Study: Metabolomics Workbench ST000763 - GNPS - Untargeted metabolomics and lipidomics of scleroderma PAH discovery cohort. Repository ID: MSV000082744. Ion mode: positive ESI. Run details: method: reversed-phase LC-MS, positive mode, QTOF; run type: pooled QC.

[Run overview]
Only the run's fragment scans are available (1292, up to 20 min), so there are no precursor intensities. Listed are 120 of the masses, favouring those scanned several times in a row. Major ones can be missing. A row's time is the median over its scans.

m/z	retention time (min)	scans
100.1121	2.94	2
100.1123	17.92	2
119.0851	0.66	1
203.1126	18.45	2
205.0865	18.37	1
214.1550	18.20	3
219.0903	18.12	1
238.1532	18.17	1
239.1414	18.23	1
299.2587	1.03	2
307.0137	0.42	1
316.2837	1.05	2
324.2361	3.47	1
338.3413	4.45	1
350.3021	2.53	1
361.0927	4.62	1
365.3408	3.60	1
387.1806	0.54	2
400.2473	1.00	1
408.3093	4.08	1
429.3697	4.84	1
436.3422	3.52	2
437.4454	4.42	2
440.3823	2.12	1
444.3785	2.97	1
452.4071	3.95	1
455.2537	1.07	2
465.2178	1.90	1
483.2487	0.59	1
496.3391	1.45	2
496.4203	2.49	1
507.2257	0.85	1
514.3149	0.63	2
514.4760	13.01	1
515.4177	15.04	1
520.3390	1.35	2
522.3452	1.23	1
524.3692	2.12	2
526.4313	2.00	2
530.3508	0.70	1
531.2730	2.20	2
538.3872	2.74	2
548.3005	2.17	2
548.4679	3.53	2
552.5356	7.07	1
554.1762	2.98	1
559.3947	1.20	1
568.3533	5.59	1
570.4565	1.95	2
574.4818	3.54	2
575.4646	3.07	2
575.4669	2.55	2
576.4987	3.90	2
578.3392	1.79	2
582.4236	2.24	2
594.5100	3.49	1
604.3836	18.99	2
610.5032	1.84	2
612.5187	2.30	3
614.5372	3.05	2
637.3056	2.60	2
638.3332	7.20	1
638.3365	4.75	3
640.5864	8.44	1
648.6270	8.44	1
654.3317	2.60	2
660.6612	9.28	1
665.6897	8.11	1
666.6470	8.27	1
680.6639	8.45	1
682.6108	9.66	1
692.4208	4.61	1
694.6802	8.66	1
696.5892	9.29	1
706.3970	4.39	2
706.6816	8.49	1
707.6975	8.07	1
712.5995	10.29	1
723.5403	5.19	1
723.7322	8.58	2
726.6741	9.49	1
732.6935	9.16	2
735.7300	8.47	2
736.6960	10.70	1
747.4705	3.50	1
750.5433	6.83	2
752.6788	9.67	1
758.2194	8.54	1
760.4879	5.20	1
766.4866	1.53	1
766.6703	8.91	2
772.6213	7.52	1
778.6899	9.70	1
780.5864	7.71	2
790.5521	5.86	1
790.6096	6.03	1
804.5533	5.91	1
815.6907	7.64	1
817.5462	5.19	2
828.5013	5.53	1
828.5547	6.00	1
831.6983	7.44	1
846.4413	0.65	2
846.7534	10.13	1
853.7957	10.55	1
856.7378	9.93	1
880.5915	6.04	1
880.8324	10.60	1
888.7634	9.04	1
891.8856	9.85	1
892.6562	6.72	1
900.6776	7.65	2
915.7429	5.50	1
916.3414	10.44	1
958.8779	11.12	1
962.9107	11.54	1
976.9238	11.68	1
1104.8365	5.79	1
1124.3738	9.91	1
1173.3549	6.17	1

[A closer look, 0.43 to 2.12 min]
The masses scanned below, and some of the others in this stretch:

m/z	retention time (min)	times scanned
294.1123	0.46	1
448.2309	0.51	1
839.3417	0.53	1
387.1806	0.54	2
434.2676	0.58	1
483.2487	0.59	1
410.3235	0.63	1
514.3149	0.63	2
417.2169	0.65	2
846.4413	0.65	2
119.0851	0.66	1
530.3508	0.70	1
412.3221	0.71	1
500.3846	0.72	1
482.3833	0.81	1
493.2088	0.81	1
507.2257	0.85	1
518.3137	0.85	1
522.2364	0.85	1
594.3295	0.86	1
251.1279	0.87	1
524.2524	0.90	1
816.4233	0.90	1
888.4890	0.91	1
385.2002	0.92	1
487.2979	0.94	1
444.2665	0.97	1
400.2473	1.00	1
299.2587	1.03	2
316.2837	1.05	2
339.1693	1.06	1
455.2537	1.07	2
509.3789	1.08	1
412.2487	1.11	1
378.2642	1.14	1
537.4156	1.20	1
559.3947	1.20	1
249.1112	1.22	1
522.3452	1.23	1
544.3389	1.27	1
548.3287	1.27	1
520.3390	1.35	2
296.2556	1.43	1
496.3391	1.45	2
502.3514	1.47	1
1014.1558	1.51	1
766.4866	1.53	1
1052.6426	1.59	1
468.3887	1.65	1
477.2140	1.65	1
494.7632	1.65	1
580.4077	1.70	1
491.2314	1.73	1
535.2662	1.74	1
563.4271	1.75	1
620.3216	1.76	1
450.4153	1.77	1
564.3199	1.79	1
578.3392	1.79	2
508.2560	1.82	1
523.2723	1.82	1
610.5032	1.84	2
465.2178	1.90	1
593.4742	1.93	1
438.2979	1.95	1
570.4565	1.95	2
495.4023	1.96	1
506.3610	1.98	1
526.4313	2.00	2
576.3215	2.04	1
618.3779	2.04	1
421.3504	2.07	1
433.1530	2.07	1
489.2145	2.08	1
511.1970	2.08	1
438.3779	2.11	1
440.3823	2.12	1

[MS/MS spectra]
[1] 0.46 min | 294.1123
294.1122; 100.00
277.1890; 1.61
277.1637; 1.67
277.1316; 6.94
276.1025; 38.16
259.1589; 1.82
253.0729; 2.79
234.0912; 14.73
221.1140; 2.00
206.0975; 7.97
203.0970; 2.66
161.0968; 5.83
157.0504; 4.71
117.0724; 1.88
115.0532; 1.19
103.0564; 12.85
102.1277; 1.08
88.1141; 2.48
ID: C18H15NO3, seen as [M+H]+; assigned to oxaprozin, O=C(O)CCc1nc(-c2ccccc2)c(-c2ccccc2)o1. Confidence 0.97. Likely class: Azoles.
Peak assignments:
  m/z 206.0975 C15H12N+ (C3H4O3 lost)
  m/z 234.0912 C16H12NO+ (C2H4O2 lost)
  m/z 276.1025 C18H14NO2+ (H2O lost)
  m/z 294.1122 C18H16NO3+ (precursor)
Structure candidates for C18H15NO3 [M+H]+, most likely first:
  oxaprozin, O=C(O)CCc1nc(-c2ccccc2)c(-c2ccccc2)o1, p=97%
  something else, p=3%

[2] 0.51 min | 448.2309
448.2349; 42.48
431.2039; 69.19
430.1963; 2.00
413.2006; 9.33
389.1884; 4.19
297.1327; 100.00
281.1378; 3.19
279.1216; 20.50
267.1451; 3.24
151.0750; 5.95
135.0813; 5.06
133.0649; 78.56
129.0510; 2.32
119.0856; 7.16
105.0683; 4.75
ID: Ion C24H34NO7+, likely [M+NH4]+ of C24H30O7; structure open. Confidence 0.97.
Peak assignments:
  m/z 119.0856 C9H11+
  m/z 133.0649 C9H9O+
  m/z 135.0813 C9H11O+
  m/z 151.0750 C9H11O2+
  m/z 279.1216 C15H19O5+
  m/z 297.1327 C15H21O6+
  m/z 448.2349 C24H34NO7+ (precursor)

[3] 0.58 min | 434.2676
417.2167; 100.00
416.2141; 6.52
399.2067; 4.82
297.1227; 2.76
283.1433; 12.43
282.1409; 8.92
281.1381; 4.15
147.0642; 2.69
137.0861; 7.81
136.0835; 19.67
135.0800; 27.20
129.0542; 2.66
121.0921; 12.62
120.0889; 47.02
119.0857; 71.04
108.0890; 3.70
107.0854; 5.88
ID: By mass alone: 119.0857 C9H11+, 107.0854 C8H11+. Formula: undetermined. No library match.

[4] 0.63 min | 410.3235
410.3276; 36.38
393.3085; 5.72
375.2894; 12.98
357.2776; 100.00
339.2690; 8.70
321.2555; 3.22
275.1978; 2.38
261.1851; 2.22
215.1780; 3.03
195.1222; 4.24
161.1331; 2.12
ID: [M+NH4]+ of C24H40O4; a weak lead is Deoxycholic acid, CC(CCC(=O)O)C1CCC2C3CCC4CC(O)CCC4(C)C3CC(O)C12C or something close to it. This scan alone may not settle the call. Confidence 0.69.
Peak assignments:
  m/z 339.2690 C24H35O+
  m/z 357.2776 C24H37O2+ (2 H2O + NH3 lost)
  m/z 375.2894 C24H39O3+ (H2O + NH3 lost)
  m/z 410.3276 C24H44NO4+ (precursor)
Structure candidates for C24H40O4 [M+NH4]+, most likely first:
  Deoxycholic acid, CC(CCC(=O)O)C1CCC2C3CCC4CC(O)CCC4(C)C3CC(O)C12C, p=30%
  ChenoDeoxyCholic acid, CC(CCC(=O)O)C1CCC2C3C(O)CC4CC(O)CCC4(C)C3CCC12C, p=6%
  Hyodeoxycholic acid, CC(CCC(=O)O)C1CCC2C3CC(O)C4CC(O)CCC4(C)C3CCC12C, p=6%
  CC(CCC(=O)O)C1CCC2C3CCC4CC(O)CCC4(C)C3C(O)CC12C, p=4%
  1beta,3alpha-Dihydroxy-5beta-cholan-24-oic Acid, CC(CCC(=O)O)C1CCC2C3CCC4CC(O)CC(O)C4(C)C3CCC12C, p=3%
  something else, p=51%

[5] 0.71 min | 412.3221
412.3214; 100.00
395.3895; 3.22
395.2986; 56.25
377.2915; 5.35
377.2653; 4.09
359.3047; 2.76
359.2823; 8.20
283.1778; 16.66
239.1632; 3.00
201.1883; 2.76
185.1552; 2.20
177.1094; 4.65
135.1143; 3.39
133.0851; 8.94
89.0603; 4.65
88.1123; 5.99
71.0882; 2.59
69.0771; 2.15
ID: By mass alone: 89.0603 C4H9O2+, 88.1123 C5H14N+. Formula: undetermined. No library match.

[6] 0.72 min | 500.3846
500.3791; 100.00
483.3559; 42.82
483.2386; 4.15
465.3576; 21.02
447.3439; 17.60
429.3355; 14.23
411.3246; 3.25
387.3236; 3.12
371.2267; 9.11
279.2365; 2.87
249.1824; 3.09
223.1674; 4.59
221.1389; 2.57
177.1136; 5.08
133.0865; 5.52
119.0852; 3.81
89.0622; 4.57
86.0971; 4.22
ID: By mass alone: 133.0865 C6H13O3+, 119.0852 C9H11+, 86.0971 C5H12N+. Formula: undetermined. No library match.

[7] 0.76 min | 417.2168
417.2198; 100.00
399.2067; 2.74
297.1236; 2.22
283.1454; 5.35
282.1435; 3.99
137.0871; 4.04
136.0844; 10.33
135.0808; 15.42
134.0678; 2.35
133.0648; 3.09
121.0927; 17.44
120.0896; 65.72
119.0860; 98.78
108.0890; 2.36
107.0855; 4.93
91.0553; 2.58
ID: Formula candidates: C26H29N2O3+, score 0.80. The first would be C26H28N2O3 as [M+H]+. Under C26H29N2O3+: fragment formulas: 283.1454 C17H19N2O2+, 135.0808 C9H11O+, 119.0860 C9H11+, 107.0855 C8H11+. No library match.

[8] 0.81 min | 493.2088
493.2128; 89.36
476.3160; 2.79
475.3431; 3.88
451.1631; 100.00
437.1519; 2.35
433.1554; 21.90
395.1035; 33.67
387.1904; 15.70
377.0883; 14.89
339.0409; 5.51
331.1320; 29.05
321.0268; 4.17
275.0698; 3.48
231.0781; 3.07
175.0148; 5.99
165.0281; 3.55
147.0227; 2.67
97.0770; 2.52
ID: Formula only (level 4): ion C24H26FN8O3+; adduct uncertain.
Peak assignments:
  m/z 387.1904 C17H23N8O3+
  m/z 395.1035 C17H12FN8O3+ (C7H14 lost)
  m/z 451.1631 C21H20FN8O3+ (C3H6 lost)
  m/z 493.2128 C24H26FN8O3+ (precursor)

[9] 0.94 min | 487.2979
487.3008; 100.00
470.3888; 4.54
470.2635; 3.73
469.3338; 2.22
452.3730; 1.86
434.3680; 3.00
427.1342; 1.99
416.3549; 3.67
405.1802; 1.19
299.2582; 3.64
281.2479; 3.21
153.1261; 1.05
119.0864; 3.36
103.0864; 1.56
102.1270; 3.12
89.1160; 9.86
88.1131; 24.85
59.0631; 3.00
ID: By mass alone: 119.0864 C9H11+, 103.0864 C4H11N2O+, 88.1131 C5H14N+. Formula: undetermined. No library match.

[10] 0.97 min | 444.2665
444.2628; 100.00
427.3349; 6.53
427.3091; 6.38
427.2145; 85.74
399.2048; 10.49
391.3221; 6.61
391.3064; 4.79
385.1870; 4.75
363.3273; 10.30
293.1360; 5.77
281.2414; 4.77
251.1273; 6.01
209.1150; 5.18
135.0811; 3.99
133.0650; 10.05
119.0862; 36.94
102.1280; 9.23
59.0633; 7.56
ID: By mass alone: 119.0862 C9H11+, 102.1280 C6H16N+. Formula: undetermined. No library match.

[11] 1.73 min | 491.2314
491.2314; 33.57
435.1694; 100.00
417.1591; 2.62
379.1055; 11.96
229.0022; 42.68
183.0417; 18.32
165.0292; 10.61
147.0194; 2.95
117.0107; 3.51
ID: Tentative composition C23H41O7P2+. Confidence 0.59. Likely class: Benzene and substituted derivatives.
Peak assignments:
  m/z 229.0022 C5H11O6P2+
  m/z 379.1055 C15H25O7P2+
  m/z 435.1694 C19H33O7P2+ (C4H8 lost)
  m/z 491.2314 C23H41O7P2+ (precursor)

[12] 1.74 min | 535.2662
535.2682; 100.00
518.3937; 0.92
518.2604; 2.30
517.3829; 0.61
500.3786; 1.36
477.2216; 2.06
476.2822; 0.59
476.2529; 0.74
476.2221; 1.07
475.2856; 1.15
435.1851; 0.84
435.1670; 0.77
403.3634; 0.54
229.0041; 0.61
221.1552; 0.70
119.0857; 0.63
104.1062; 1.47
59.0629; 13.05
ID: Tentative composition C30H40NaO7+. This scan alone may not settle the call.

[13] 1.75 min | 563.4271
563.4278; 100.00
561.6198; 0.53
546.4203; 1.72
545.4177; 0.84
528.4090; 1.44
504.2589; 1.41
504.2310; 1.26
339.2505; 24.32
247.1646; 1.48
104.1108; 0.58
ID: Tentative composition C32H60NaO6+. Another ion of the same compound would help confirm this. Confidence 0.81.
Peak assignments:
  m/z 339.2505 C18H36NaO4+
  m/z 563.4278 C32H60NaO6+ (precursor)

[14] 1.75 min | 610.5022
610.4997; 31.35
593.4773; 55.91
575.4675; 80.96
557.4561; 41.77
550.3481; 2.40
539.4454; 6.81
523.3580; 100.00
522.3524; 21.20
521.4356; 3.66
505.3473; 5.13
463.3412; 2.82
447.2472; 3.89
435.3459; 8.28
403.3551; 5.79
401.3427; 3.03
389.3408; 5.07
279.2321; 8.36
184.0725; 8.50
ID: Ion C36H68NO6+, likely [M+NH4]+ of C36H64O6; structure open. Confidence 0.92.
Peak assignments:
  m/z 279.2321 C18H31O2+
  m/z 389.3408 C26H45O2+
  m/z 435.3459 C27H47O4+
  m/z 539.4454 C36H59O3+
  m/z 557.4561 C36H61O4+ (2 H2O + NH3 lost)
  m/z 575.4675 C36H63O5+ (H2O + NH3 lost)
  m/z 593.4773 C36H65O6+ (NH3 lost)
  m/z 610.4997 C36H68NO6+ (precursor)

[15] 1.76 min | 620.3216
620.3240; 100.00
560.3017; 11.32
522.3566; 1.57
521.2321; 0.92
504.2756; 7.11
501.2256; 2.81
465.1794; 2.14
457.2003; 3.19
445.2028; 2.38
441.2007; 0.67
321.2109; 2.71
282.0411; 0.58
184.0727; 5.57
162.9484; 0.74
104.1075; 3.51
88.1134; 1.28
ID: Losses from the precursor: C2H4O2 to 560.3017. By mass alone: 104.1075 C5H14NO+. Commonly read as 104.1075 (choline), though other structures fit. Formula candidates: C36H46NO8+, score 0.29. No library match.

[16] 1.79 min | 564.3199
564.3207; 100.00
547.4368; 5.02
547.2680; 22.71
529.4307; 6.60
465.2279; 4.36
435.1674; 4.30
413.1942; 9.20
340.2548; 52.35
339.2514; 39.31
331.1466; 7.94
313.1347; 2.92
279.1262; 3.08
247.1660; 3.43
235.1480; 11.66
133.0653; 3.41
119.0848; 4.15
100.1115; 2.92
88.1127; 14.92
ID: By mass alone: 100.1115 C6H14N+, 88.1127 C5H14N+. Formula: undetermined. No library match.

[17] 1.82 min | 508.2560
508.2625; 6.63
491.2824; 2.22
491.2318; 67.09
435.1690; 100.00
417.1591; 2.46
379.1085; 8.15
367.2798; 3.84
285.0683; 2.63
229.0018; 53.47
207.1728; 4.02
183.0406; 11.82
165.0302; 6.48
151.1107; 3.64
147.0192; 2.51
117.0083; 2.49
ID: Tentative composition C23H44NO7P2+. Confidence 0.57.
Peak assignments:
  m/z 229.0018 C5H11O6P2+
  m/z 379.1085 C15H25O7P2+
  m/z 435.1690 C19H33O7P2+ (C4H11N lost)
  m/z 491.2318 C23H41O7P2+ (NH3 lost)
  m/z 508.2625 C23H44NO7P2+ (precursor)

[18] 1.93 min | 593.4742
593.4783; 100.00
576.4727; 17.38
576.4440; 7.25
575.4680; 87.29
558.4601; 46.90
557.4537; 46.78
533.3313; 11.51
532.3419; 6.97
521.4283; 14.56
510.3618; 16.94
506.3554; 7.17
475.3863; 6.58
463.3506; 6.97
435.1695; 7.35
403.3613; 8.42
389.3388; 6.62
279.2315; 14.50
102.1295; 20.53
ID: The ion is C36H65O6+. This scan alone may not settle the call.

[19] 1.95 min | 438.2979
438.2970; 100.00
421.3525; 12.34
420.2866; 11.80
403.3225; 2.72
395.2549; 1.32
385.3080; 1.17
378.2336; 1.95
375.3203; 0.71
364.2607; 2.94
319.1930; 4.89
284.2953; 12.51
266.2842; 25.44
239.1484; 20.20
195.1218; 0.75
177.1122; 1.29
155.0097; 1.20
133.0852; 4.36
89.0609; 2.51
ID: Likely the lipid LPE O-16:1 (C21H44NO6P, [M+H]+). Confidence 0.86.
Peak assignments:
  m/z 155.0097 C3H8O5P+
  m/z 266.2842 C18H36N+
  m/z 284.2953 C18H38NO+
  m/z 364.2607 C18H39NO4P+ (C3H6O2 lost)
  m/z 395.2549 C19H40O6P+ (C2H5N lost)
  m/z 420.2866 C21H43NO5P+ (H2O lost)
  m/z 438.2970 C21H45NO6P+ (precursor)

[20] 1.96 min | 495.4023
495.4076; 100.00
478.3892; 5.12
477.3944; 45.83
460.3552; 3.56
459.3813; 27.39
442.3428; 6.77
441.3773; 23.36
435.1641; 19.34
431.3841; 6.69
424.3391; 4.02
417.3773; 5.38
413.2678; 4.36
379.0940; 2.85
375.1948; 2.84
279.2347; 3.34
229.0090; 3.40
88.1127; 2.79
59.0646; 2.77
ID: Tentative composition C30H55O5+.

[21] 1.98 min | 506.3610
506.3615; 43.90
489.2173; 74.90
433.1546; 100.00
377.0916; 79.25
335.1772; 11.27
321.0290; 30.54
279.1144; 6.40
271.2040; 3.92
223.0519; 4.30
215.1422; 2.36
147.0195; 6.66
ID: Tentative composition C26H53NO6P+. Much of the strong signal is not assigned to this ion.

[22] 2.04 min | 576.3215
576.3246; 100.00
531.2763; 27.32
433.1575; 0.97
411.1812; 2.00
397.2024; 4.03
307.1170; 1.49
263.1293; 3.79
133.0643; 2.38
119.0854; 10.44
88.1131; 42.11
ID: By mass alone: 119.0854 C9H11+, 88.1131 C5H14N+. Formula: undetermined. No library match.

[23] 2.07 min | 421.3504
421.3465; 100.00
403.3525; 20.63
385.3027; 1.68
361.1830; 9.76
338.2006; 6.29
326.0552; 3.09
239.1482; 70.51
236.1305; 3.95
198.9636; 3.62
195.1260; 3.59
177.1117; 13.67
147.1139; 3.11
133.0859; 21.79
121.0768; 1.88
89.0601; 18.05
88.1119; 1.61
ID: By mass alone: 89.0601 C4H9O2+. Commonly read as 89.0601 (polyethylene glycol unit), though other structures fit. Formula candidates: C23H49O6+, score 0.30. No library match.

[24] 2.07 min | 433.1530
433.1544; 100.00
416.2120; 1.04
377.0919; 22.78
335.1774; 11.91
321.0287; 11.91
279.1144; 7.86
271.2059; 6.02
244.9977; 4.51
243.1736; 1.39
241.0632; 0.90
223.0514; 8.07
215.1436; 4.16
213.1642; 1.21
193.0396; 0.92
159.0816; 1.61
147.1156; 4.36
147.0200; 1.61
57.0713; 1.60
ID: Tentative composition C24H27NaO4P+. Another ion of the same compound would help confirm this. Confidence 0.68.
Peak assignments:
  m/z 159.0816 C11H11O+
  m/z 213.1642 C16H21+
  m/z 215.1436 C15H19O+
  m/z 244.9977 C10H7NaO4P+
  m/z 321.0287 C16H11NaO4P+
  m/z 377.0919 C20H19NaO4P+ (C4H8 lost)
  m/z 433.1544 C24H27NaO4P+ (precursor)

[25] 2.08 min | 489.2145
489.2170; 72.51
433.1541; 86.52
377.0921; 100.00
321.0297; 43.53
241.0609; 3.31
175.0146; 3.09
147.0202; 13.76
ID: Tentative composition C23H39O7P2+. Another ion of the same compound would help confirm this. Confidence 0.52.
Peak assignments:
  m/z 147.0202 C5H8O3P+
  m/z 321.0297 C11H15O7P2+
  m/z 377.0921 C15H23O7P2+
  m/z 433.1541 C19H31O7P2+ (C4H8 lost)
  m/z 489.2170 C23H39O7P2+ (precursor)

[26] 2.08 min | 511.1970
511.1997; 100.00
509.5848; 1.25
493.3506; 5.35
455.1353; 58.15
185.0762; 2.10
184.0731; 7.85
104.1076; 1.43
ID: Ion C23H38NaO7P2+, likely [M+Na]+ of C23H38O7P2; structure open. Another ion of the same compound would help confirm this. Confidence 0.73.
Peak assignments:
  m/z 455.1353 C19H30NaO7P2+ (C4H8 lost)
  m/z 511.1997 C23H38NaO7P2+ (precursor)

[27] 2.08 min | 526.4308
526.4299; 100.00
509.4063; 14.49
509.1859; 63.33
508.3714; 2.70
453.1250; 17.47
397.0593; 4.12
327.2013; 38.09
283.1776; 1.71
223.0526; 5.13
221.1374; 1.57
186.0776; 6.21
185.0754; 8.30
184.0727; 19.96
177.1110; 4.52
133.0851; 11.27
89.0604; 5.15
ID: Losses from the precursor: NH3 to 509.4063. By mass alone: 89.0604 C4H9O2+. Formula: undetermined. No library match.

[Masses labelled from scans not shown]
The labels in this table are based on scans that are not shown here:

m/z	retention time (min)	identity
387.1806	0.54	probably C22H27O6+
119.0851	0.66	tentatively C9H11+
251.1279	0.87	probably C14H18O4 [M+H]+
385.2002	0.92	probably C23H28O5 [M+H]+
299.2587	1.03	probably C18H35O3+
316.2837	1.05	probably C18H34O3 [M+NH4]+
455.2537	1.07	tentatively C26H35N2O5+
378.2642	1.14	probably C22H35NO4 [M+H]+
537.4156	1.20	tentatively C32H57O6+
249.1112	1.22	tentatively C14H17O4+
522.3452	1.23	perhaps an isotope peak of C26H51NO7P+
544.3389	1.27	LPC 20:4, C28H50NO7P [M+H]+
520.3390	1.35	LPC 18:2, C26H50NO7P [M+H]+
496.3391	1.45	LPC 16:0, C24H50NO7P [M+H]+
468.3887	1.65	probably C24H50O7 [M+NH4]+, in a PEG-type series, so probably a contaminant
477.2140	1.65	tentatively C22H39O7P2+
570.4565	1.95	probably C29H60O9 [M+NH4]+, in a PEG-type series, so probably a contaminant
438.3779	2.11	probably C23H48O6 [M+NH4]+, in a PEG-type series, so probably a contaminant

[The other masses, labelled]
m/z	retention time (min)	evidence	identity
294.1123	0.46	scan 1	oxaprozin, C18H15NO3 [M+H]+
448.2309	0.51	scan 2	probably C24H30O7 [M+NH4]+
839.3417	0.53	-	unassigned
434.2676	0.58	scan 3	unassigned
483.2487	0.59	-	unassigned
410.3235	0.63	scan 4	tentatively Deoxycholic acid or an isomer, C24H40O4 [M+NH4]+
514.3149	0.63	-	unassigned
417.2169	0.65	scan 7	unassigned
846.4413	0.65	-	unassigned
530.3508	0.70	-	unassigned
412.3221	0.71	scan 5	unassigned
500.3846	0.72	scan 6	unassigned
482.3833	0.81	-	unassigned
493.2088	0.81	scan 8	C24H26FN8O3+
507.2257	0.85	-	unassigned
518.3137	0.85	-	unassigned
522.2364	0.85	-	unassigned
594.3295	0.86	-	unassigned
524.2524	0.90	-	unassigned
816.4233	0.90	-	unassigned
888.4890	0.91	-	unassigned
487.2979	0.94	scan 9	unassigned
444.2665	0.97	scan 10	unassigned
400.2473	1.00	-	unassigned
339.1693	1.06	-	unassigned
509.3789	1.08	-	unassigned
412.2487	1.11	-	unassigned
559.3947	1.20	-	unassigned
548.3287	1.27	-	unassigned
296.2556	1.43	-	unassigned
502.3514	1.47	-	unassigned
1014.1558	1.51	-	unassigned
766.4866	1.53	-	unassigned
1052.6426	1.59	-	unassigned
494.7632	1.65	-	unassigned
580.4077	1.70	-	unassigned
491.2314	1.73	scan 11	tentatively C23H41O7P2+
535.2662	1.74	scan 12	tentatively C30H40NaO7+
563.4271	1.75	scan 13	tentatively C32H60NaO6+
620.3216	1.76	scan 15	unassigned
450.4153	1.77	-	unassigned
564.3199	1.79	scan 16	unassigned
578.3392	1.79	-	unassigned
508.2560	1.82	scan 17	tentatively C23H44NO7P2+
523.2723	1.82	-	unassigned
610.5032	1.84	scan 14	probably C36H64O6 [M+NH4]+
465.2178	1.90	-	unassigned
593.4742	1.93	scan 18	probably C36H65O6+
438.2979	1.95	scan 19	likely LPE O-16:1, C21H44NO6P [M+H]+
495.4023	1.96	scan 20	tentatively C30H55O5+
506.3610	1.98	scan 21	tentatively C26H53NO6P+ (the spectrum may be mixed)
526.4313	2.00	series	likely an ethoxylated polymer, one of a series 44.026 Da apart in neutral mass
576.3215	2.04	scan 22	unassigned
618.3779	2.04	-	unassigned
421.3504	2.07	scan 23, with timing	probably [M+H]+ of the molecule that gives 438.3779 (C23H48O6), in a PEG-type series, so probably a contaminant
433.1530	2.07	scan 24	tentatively C24H27NaO4P+
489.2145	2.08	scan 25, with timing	probably [M+H]+ of the molecule that gives 511.1970 (C23H38O7P2)
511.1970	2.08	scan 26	probably C23H38O7P2 [M+Na]+
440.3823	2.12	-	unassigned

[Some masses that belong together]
- At 2.08 min, 2 masses probably come from one molecule, C23H38O7P2: 511.1970 [M+Na]+ and 489.2145 [M+H]+.
- At 2.11 min, 2 masses probably come from one molecule, C23H48O6, in a PEG-type series, so probably a contaminant: 438.3779 [M+NH4]+ and 421.3504 [M+H]+.